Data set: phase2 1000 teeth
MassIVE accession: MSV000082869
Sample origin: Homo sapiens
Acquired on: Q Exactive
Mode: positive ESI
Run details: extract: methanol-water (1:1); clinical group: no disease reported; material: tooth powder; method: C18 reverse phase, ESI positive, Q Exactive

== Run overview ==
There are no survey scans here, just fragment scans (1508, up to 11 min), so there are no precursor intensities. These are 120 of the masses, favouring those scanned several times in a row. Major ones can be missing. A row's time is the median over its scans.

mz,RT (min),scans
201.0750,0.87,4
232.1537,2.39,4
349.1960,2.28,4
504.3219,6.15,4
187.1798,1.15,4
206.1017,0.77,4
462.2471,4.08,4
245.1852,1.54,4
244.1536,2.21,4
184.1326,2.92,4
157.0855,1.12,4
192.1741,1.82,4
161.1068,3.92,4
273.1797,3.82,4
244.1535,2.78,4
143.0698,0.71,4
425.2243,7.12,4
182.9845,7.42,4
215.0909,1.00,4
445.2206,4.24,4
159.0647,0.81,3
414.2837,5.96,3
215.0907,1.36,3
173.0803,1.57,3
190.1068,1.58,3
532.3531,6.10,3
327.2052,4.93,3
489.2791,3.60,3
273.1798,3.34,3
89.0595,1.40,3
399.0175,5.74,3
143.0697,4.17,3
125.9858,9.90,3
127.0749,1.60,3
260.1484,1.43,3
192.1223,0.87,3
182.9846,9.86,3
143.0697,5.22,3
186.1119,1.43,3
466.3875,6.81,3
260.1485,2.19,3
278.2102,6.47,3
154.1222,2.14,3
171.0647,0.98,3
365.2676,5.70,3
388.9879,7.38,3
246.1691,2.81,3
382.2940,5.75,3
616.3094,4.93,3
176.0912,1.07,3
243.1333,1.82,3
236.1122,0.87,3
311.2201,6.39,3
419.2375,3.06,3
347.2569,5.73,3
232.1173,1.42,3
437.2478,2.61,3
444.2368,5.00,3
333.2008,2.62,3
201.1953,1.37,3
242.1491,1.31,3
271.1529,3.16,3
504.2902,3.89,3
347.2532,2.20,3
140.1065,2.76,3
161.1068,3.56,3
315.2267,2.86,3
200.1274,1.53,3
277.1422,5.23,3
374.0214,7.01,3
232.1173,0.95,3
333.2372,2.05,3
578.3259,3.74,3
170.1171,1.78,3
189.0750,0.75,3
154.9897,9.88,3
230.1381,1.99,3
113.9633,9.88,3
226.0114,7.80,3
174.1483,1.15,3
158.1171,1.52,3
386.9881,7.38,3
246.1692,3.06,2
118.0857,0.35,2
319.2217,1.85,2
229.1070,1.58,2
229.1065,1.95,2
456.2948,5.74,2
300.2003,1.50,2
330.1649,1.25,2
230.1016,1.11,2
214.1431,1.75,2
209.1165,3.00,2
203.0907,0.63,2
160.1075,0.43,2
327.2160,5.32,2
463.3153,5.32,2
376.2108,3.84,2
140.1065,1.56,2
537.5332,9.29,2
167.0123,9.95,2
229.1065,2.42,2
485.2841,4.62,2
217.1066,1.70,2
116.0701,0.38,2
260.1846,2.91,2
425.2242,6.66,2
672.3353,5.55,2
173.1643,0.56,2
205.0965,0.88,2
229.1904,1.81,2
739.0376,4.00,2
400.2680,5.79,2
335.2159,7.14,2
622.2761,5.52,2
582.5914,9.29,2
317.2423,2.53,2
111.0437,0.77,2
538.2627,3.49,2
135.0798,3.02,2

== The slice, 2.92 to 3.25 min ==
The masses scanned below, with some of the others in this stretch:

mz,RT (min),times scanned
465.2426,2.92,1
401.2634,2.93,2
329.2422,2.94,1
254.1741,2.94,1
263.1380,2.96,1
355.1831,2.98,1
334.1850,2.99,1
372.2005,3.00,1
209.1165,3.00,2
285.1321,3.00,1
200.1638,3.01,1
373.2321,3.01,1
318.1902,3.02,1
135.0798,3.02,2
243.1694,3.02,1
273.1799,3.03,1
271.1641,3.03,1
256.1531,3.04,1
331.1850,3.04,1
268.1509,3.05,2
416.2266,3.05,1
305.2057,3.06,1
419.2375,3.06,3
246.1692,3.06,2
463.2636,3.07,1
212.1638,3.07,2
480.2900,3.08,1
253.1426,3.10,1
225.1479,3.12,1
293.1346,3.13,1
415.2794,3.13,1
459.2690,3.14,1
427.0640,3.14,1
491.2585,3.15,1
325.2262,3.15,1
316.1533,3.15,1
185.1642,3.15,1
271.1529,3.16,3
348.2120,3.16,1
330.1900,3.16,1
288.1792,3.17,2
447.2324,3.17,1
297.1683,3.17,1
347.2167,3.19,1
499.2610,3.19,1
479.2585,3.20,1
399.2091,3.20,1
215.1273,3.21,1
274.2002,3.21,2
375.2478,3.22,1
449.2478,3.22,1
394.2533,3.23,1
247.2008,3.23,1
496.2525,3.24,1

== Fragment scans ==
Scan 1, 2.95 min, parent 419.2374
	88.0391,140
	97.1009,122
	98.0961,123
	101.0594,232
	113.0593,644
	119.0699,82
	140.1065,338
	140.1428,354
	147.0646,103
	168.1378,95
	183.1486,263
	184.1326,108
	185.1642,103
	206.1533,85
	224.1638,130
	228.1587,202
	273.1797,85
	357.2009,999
Tentative composition C19H35N2O8+. Estimated probability 0.60.
Peaks: 88.0391: C3H6NO2+; 97.1009: C7H13+; 98.0961: C6H12N+; 101.0594: C5H9O2+; 113.0593: C6H9O2+; 119.0699: C5H11O3+; 140.1065: C8H14NO+; 140.1428: C9H18N+; 147.0646: C6H11O4+; 168.1378: C10H18NO+; 183.1486: C10H19N2O+; 184.1326: C10H18NO2+; 185.1642: C10H21N2O+; 206.1533: C13H20NO+; 224.1638: C13H22NO2+; 228.1587: C12H22NO3+; 273.1797: C13H25N2O4+; 357.2009: C17H29N2O6+

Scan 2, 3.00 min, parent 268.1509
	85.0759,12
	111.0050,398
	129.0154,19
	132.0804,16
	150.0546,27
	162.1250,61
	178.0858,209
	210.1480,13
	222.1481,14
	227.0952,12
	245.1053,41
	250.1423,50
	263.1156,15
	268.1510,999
Tentative composition C12H23NNaO4+. Estimated probability 0.58.
Peaks: 111.0050: C3H4NaO3+; 129.0154: C3H6NaO4+; 132.0804: C9H10N+; 162.1250: C9H17NNa+; 268.1510: precursor

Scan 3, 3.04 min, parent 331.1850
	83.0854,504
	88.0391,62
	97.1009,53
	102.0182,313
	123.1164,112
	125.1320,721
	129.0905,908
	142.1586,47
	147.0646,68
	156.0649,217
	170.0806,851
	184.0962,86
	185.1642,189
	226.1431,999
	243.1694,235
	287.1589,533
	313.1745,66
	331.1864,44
Ion C15H27N2O6+, likely [M+H]+ of C15H26N2O6; structure open. Estimated probability 0.85.
Peaks: 83.0854: C6H11+; 88.0391: C3H6NO2+; 97.1009: C7H13+; 102.0182: C3H4NO3+; 123.1164: C9H15+; 125.1320: C9H17+; 129.0905: C7H13O2+; 142.1586: C9H20N+; 147.0646: C6H11O4+; 156.0649: C7H10NO3+; 170.0806: C8H12NO3+; 184.0962: C9H14NO3+; 185.1642: C10H21N2O+; 226.1431: C12H20NO3+; 243.1694: C12H23N2O3+; 287.1589: C13H23N2O5+; 313.1745: C15H25N2O5+; 331.1864: precursor

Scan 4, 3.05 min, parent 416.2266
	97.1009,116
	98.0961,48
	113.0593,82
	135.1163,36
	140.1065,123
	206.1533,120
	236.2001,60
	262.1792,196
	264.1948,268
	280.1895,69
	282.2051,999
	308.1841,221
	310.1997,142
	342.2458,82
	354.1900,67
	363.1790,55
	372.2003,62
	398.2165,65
Tentative composition C20H34NO8+. Estimated probability 0.84.
Peaks: 97.1009: C7H13+; 98.0961: C6H12N+; 113.0593: C6H9O2+; 140.1065: C8H14NO+; 206.1533: C13H20NO+; 236.2001: C15H26NO+; 262.1792: C16H24NO2+; 264.1948: C16H26NO2+; 280.1895: C16H26NO3+; 282.2051: C16H28NO3+; 308.1841: C17H26NO4+; 310.1997: C17H28NO4+; 354.1900: C18H28NO6+; 363.1790: C20H27O6+; 372.2003: C18H30NO7+; 398.2165: C20H32NO7+

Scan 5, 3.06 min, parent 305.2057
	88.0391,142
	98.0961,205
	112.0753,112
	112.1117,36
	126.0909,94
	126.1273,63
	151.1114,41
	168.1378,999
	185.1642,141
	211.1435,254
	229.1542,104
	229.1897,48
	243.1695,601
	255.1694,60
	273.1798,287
Ion C14H29N2O5+, likely [M+H]+ of C14H28N2O5; structure open. Estimated probability 0.72. Likely class: Carboxylic acids and derivatives.
Peaks: 88.0391: C3H6NO2+; 98.0961: C6H12N+; 112.0753: C6H10NO+; 126.0909: C7H12NO+; 126.1273: C8H16N+; 151.1114: C10H15O+; 168.1378: C10H18NO+; 185.1642: C10H21N2O+; 211.1435: C11H19N2O2+; 229.1542: C11H21N2O3+; 229.1897: C12H25N2O2+; 243.1695: C12H23N2O3+; 255.1694: C13H23N2O3+; 273.1798: C13H25N2O4+

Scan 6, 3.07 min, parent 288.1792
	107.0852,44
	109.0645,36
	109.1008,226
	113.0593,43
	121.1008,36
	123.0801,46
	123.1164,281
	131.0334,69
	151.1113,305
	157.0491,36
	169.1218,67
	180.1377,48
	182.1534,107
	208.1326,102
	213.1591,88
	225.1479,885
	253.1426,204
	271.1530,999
Ion formula C14H26NO5+; adduct and structure open. Estimated probability 1.00.
Peaks: 107.0852: C8H11+; 109.1008: C8H13+; 113.0593: C6H9O2+; 123.0801: C8H11O+; 123.1164: C9H15+; 131.0334: C5H7O4+; 151.1113: C10H15O+; 169.1218: C10H17O2+; 180.1377: C11H18NO+; 182.1534: C11H20NO+; 208.1326: C12H18NO2+; 225.1479: C13H21O3+; 253.1426: C14H21O4+; 271.1530: C14H23O5+

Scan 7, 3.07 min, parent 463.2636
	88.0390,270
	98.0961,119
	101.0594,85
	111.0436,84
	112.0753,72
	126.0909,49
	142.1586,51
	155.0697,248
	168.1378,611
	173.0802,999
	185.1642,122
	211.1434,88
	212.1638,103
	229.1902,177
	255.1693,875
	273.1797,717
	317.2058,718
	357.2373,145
Ion C21H39N2O9+, likely [M+H]+ of C21H38N2O9; structure open. Estimated probability 0.95.
Peaks: 88.0390: C3H6NO2+; 98.0961: C6H12N+; 101.0594: C5H9O2+; 111.0436: C6H7O2+; 112.0753: C6H10NO+; 126.0909: C7H12NO+; 142.1586: C9H20N+; 155.0697: C8H11O3+; 168.1378: C10H18NO+; 173.0802: C8H13O4+; 185.1642: C10H21N2O+; 211.1434: C11H19N2O2+; 212.1638: C12H22NO2+; 229.1902: C12H25N2O2+; 255.1693: C13H23N2O3+; 273.1797: C13H25N2O4+; 317.2058: C15H29N2O5+; 357.2373: C18H33N2O5+

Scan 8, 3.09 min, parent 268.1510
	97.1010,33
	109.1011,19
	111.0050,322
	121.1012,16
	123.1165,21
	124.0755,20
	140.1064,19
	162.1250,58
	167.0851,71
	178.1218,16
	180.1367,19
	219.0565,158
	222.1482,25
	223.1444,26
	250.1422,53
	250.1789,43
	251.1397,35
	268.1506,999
Tentative composition C12H23NNaO4+. Estimated probability 0.63.
Peaks: 97.1010: C7H13+; 109.1011: C8H13+; 111.0050: C3H4NaO3+; 121.1012: C9H13+; 123.1165: C9H15+; 124.0755: C7H10NO+; 140.1064: C8H14NO+; 162.1250: C9H17NNa+; 178.1218: C11H16NO+; 268.1506: precursor

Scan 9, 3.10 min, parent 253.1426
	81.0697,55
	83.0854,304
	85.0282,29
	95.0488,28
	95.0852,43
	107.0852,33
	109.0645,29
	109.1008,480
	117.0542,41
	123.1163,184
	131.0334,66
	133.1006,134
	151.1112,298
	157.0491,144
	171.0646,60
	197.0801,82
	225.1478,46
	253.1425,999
Ion formula C14H21O4+; adduct and structure open. Estimated probability 0.99.
Peaks: 81.0697: C6H9+; 83.0854: C6H11+; 85.0282: C4H5O2+; 95.0488: C6H7O+; 95.0852: C7H11+; 107.0852: C8H11+; 109.0645: C7H9O+; 109.1008: C8H13+; 117.0542: C5H9O3+; 123.1163: C9H15+; 131.0334: C5H7O4+; 133.1006: C10H13+; 151.1112: C10H15O+; 157.0491: C7H9O4+; 171.0646: C8H11O4+; 197.0801: C10H13O4+; 225.1478: C13H21O3+; 253.1425: precursor

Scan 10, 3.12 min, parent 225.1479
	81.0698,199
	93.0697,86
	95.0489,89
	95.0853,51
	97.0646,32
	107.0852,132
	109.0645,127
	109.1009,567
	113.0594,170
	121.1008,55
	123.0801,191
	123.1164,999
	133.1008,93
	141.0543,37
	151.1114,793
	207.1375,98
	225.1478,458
Ion formula C13H21O3+; adduct and structure open. Estimated probability 1.00.
Peaks: 81.0698: C6H9+; 93.0697: C7H9+; 95.0489: C6H7O+; 95.0853: C7H11+; 107.0852: C8H11+; 109.0645: C7H9O+; 109.1009: C8H13+; 113.0594: C6H9O2+; 121.1008: C9H13+; 123.0801: C8H11O+; 123.1164: C9H15+; 133.1008: C10H13+; 151.1114: C10H15O+; 207.1375: C13H19O2+; 225.1478: precursor

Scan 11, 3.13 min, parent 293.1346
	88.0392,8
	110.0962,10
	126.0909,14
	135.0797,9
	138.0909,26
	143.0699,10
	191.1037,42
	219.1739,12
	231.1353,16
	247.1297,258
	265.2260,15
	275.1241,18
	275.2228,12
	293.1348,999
Ion formula C14H22NaO5+; adduct and structure open. This ion alone may not settle the call. Estimated probability 0.98.
Peaks: 191.1037: C10H16NaO2+; 231.1353: C13H20NaO2+; 247.1297: C13H20NaO3+; 275.1241: C14H20NaO4+; 293.1348: precursor

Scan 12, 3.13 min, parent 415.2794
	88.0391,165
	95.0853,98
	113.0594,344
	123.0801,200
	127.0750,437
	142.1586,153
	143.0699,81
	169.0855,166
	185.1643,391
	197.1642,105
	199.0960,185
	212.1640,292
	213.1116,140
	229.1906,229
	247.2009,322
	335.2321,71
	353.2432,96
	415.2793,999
Ion C21H39N2O6+, likely [M+H]+ of C21H38N2O6; structure open. Estimated probability 0.82.
Peaks: 88.0391: C3H6NO2+; 95.0853: C7H11+; 113.0594: C6H9O2+; 123.0801: C8H11O+; 127.0750: C7H11O2+; 142.1586: C9H20N+; 143.0699: C7H11O3+; 169.0855: C9H13O3+; 185.1643: C10H21N2O+; 197.1642: C11H21N2O+; 199.0960: C10H15O4+; 212.1640: C12H22NO2+; 213.1116: C11H17O4+; 229.1906: C12H25N2O2+; 247.2009: C12H27N2O3+; 335.2321: C19H31N2O3+; 353.2432: C19H33N2O4+; 415.2793: precursor

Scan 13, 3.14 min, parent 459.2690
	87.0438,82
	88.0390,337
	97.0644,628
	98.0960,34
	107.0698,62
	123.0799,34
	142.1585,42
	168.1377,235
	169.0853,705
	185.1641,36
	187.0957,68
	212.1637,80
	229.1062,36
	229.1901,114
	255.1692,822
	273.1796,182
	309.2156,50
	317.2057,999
Ion C22H39N2O8+, likely [M+H]+ of C22H38N2O8; structure open. Estimated probability 0.95.
Peaks: 87.0438: C4H7O2+; 88.0390: C3H6NO2+; 97.0644: C6H9O+; 107.0698: C4H11O3+; 142.1585: C9H20N+; 168.1377: C10H18NO+; 169.0853: C9H13O3+; 187.0957: C9H15O4+; 212.1637: C12H22NO2+; 229.1901: C12H25N2O2+; 255.1692: C13H23N2O3+; 273.1796: C13H25N2O4+; 309.2156: C17H29N2O3+; 317.2057: C15H29N2O5+

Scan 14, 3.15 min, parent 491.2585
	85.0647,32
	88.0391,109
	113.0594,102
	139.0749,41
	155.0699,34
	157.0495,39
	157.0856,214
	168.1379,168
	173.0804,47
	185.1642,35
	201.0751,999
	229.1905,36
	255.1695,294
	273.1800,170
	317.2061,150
Tentative composition C22H39N2O10+. Estimated probability 0.58.
Peaks: 88.0391: C3H6NO2+; 113.0594: C6H9O2+; 139.0749: C8H11O2+; 157.0856: C8H13O3+; 168.1379: C10H18NO+; 173.0804: C8H13O4+; 201.0751: C9H13O5+; 255.1695: C13H23N2O3+; 273.1800: C13H25N2O4+; 317.2061: C15H29N2O5+

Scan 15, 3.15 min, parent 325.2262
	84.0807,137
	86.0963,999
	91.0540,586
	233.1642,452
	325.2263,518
Putatively Denatonium (C21H29N2O, [M]+): CC[N+](CC)(CC(=O)Nc1c(C)cccc1C)Cc1ccccc1 No standard was run, so an isomer is possible.
Peaks: 84.0807: C5H10N+; 86.0963: C5H12N+; 91.0540: C7H7+ benzyl/tropylium; 233.1642: C14H21N2O+; 325.2263: precursor

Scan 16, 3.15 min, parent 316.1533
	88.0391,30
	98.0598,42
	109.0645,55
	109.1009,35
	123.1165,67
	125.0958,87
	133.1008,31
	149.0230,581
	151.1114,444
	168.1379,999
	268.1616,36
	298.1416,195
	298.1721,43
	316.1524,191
Ion C18H22NO4+, likely [M+H]+ of C18H21NO4; structure open. Estimated probability 0.74.
Peaks: 98.0598: C5H8NO+; 109.0645: C7H9O+; 123.1165: C9H15+; 125.0958: C8H13O+; 149.0230: C8H5O3+; 151.1114: C10H15O+; 168.1379: C10H18NO+; 316.1524: precursor

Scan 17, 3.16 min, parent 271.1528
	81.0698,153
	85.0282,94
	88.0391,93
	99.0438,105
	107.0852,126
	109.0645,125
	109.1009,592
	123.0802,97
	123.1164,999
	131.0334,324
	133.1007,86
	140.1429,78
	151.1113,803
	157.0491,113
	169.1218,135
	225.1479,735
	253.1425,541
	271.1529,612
Ion formula C14H23O5+; adduct and structure open. Estimated probability 0.99.
Peaks: 81.0698: C6H9+; 85.0282: C4H5O2+; 99.0438: C5H7O2+; 107.0852: C8H11+; 109.0645: C7H9O+; 109.1009: C8H13+; 123.0802: C8H11O+; 123.1164: C9H15+; 131.0334: C5H7O4+; 133.1007: C10H13+; 151.1113: C10H15O+; 157.0491: C7H9O4+; 169.1218: C10H17O2+; 225.1479: C13H21O3+; 253.1425: C14H21O4+; 271.1529: precursor

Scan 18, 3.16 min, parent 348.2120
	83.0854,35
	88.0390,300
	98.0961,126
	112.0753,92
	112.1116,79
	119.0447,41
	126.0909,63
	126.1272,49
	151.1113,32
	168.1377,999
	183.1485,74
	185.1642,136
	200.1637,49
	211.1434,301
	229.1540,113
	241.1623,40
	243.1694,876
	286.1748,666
Low-mass fragments fit 168.1377 C10H18NO+, 126.0909 C7H12NO+, 112.1116 C7H14N+, 112.0753 C6H10NO+, 98.0961 C6H12N+, 88.0390 C3H6NO2+. Tentative formulas, best first: C15H30N3O6+ 0.25.

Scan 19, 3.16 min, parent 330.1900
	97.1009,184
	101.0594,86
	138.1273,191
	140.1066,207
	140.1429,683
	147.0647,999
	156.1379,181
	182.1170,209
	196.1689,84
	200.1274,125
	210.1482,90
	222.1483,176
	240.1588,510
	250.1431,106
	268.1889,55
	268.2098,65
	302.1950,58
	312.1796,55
Ion formula C16H28NO6+; adduct and structure open. Estimated probability 0.91.
Peaks: 97.1009: C7H13+; 101.0594: C5H9O2+; 138.1273: C9H16N+; 140.1066: C8H14NO+; 140.1429: C9H18N+; 147.0647: C6H11O4+; 156.1379: C9H18NO+; 182.1170: C10H16NO2+; 196.1689: C12H22NO+; 200.1274: C10H18NO3+; 210.1482: C12H20NO2+; 222.1483: C13H20NO2+; 240.1588: C13H22NO3+; 250.1431: C14H20NO3+; 268.1889: C15H26NO3+; 302.1950: C15H28NO5+; 312.1796: C16H26NO5+

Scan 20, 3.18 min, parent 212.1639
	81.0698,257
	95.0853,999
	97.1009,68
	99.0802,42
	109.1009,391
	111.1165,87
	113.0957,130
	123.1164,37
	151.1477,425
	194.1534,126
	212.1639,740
Ion formula C12H22NO2+; adduct and structure open. Estimated probability 1.00.
Peaks: 81.0698: C6H9+; 95.0853: C7H11+; 97.1009: C7H13+; 99.0802: C6H11O+; 109.1009: C8H13+; 111.1165: C8H15+; 113.0957: C7H13O+; 151.1477: C11H19+; 194.1534: C12H20NO+; 212.1639: precursor

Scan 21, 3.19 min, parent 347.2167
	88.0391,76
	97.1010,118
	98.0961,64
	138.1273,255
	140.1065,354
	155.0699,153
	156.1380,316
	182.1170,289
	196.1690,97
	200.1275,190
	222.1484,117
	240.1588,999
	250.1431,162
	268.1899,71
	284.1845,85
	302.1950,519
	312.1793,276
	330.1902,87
Ion formula C16H31N2O6+; adduct and structure open. Estimated probability 1.00.
Peaks: 88.0391: C3H6NO2+; 97.1010: C7H13+; 98.0961: C6H12N+; 138.1273: C9H16N+; 140.1065: C8H14NO+; 155.0699: C8H11O3+; 156.1380: C9H18NO+; 182.1170: C10H16NO2+; 196.1690: C12H22NO+; 200.1275: C10H18NO3+; 222.1484: C13H20NO2+; 240.1588: C13H22NO3+; 250.1431: C14H20NO3+; 268.1899: C15H26NO3+; 284.1845: C15H26NO4+; 302.1950: C15H28NO5+; 312.1793: C16H26NO5+; 330.1902: C16H28NO6+
Possible structures for C16H27NO6 [M+NH4]+ (probability): Gabapentin enacarbil, CC(OC(=O)NCC1(CC(=O)O)CCCCC1)OC(=O)C(C)C (13%); other (87%)

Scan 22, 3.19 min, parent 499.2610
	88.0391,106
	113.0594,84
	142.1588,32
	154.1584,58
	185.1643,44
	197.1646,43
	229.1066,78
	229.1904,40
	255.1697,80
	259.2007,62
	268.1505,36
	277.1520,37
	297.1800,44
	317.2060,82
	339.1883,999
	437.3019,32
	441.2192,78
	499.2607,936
Low-mass fragments fit 154.1584 C10H20N+, 113.0594 C6H9O2+, 88.0391 C3H6NO2+.

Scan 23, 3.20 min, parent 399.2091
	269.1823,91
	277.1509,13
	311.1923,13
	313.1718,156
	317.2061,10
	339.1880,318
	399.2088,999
Ion C17H32N2NaO7+, likely [M+Na]+ of C17H32N2O7; structure open. Estimated probability 0.93. Likely class: Carboxylic acids and derivatives.
Peaks: 269.1823: C12H26N2NaO3+; 311.1923: C14H28N2NaO4+; 313.1718: C13H26N2NaO5+; 339.1880: C15H28N2NaO5+; 399.2088: precursor

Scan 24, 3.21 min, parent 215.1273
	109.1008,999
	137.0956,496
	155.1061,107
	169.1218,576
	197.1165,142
Ion C11H19O4+, likely [M+H]+ of C11H18O4; structure open. Estimated probability 0.99.
Peaks: 109.1008: C8H13+; 137.0956: C9H13O+; 155.1061: C9H15O2+; 169.1218: C10H17O2+; 197.1165: C11H17O3+

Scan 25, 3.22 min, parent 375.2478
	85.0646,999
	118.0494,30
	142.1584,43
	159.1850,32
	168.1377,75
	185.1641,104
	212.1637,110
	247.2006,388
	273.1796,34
Ion C18H35N2O6+, likely [M+H]+ of C18H34N2O6; structure open. Estimated probability 0.90.
Peaks: 85.0646: C5H9O+; 142.1584: C9H20N+; 168.1377: C10H18NO+; 185.1641: C10H21N2O+; 212.1637: C12H22NO2+; 247.2006: C12H27N2O3+

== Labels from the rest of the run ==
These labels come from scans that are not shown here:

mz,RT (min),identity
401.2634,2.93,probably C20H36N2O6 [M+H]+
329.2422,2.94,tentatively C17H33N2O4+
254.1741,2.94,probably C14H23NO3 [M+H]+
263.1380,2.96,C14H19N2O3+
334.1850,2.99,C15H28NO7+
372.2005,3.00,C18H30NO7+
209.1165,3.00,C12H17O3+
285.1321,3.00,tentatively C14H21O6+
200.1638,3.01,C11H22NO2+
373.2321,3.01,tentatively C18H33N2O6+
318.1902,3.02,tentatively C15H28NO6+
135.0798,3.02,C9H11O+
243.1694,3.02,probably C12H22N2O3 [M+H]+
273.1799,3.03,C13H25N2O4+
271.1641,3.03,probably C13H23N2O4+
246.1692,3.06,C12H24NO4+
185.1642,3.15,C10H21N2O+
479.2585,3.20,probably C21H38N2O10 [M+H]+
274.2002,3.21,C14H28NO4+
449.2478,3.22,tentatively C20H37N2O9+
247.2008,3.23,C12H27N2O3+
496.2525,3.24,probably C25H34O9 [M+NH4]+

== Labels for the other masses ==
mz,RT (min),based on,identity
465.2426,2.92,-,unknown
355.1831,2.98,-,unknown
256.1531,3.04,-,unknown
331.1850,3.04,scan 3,probably C15H26N2O6 [M+H]+
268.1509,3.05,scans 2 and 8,tentatively C12H23NNaO4+
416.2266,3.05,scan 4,tentatively C20H34NO8+
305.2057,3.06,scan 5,probably C14H28N2O5 [M+H]+
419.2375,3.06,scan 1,tentatively C19H35N2O8+
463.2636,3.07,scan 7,probably C21H38N2O9 [M+H]+
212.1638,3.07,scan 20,C12H22NO2+
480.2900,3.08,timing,probably [M+NH4]+ of the molecule that gives 463.2636 (C21H38N2O9)
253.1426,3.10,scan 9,C14H21O4+
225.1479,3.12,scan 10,C13H21O3+
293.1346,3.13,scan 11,probably C14H22NaO5+
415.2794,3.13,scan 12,probably C21H38N2O6 [M+H]+
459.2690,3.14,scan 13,probably C22H38N2O8 [M+H]+
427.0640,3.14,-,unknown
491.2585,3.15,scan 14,tentatively C22H39N2O10+
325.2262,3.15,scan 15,"putatively Denatonium, C21H29N2O [M]+, usually a lab contaminant"
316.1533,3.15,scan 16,probably C18H21NO4 [M+H]+
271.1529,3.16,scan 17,C14H23O5+
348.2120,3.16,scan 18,unknown
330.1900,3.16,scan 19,C16H28NO6+
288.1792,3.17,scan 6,C14H26NO5+
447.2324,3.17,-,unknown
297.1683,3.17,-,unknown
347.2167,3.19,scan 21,C16H31N2O6+
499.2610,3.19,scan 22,unknown
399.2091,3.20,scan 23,probably C17H32N2O7 [M+Na]+
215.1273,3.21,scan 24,probably C11H18O4 [M+H]+
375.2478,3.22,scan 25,probably C18H34N2O6 [M+H]+
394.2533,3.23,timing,probably [M+NH4]+ of the molecule that gives 399.2091 (C17H32N2O7)

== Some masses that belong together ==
- At 3.07 min, 2 masses probably come from one molecule, C21H38N2O9: 463.2636 [M+H]+ and 480.2900 [M+NH4]+.
- At 3.20 min, 2 masses probably come from one molecule, C17H32N2O7: 399.2091 [M+Na]+ and 394.2533 [M+NH4]+.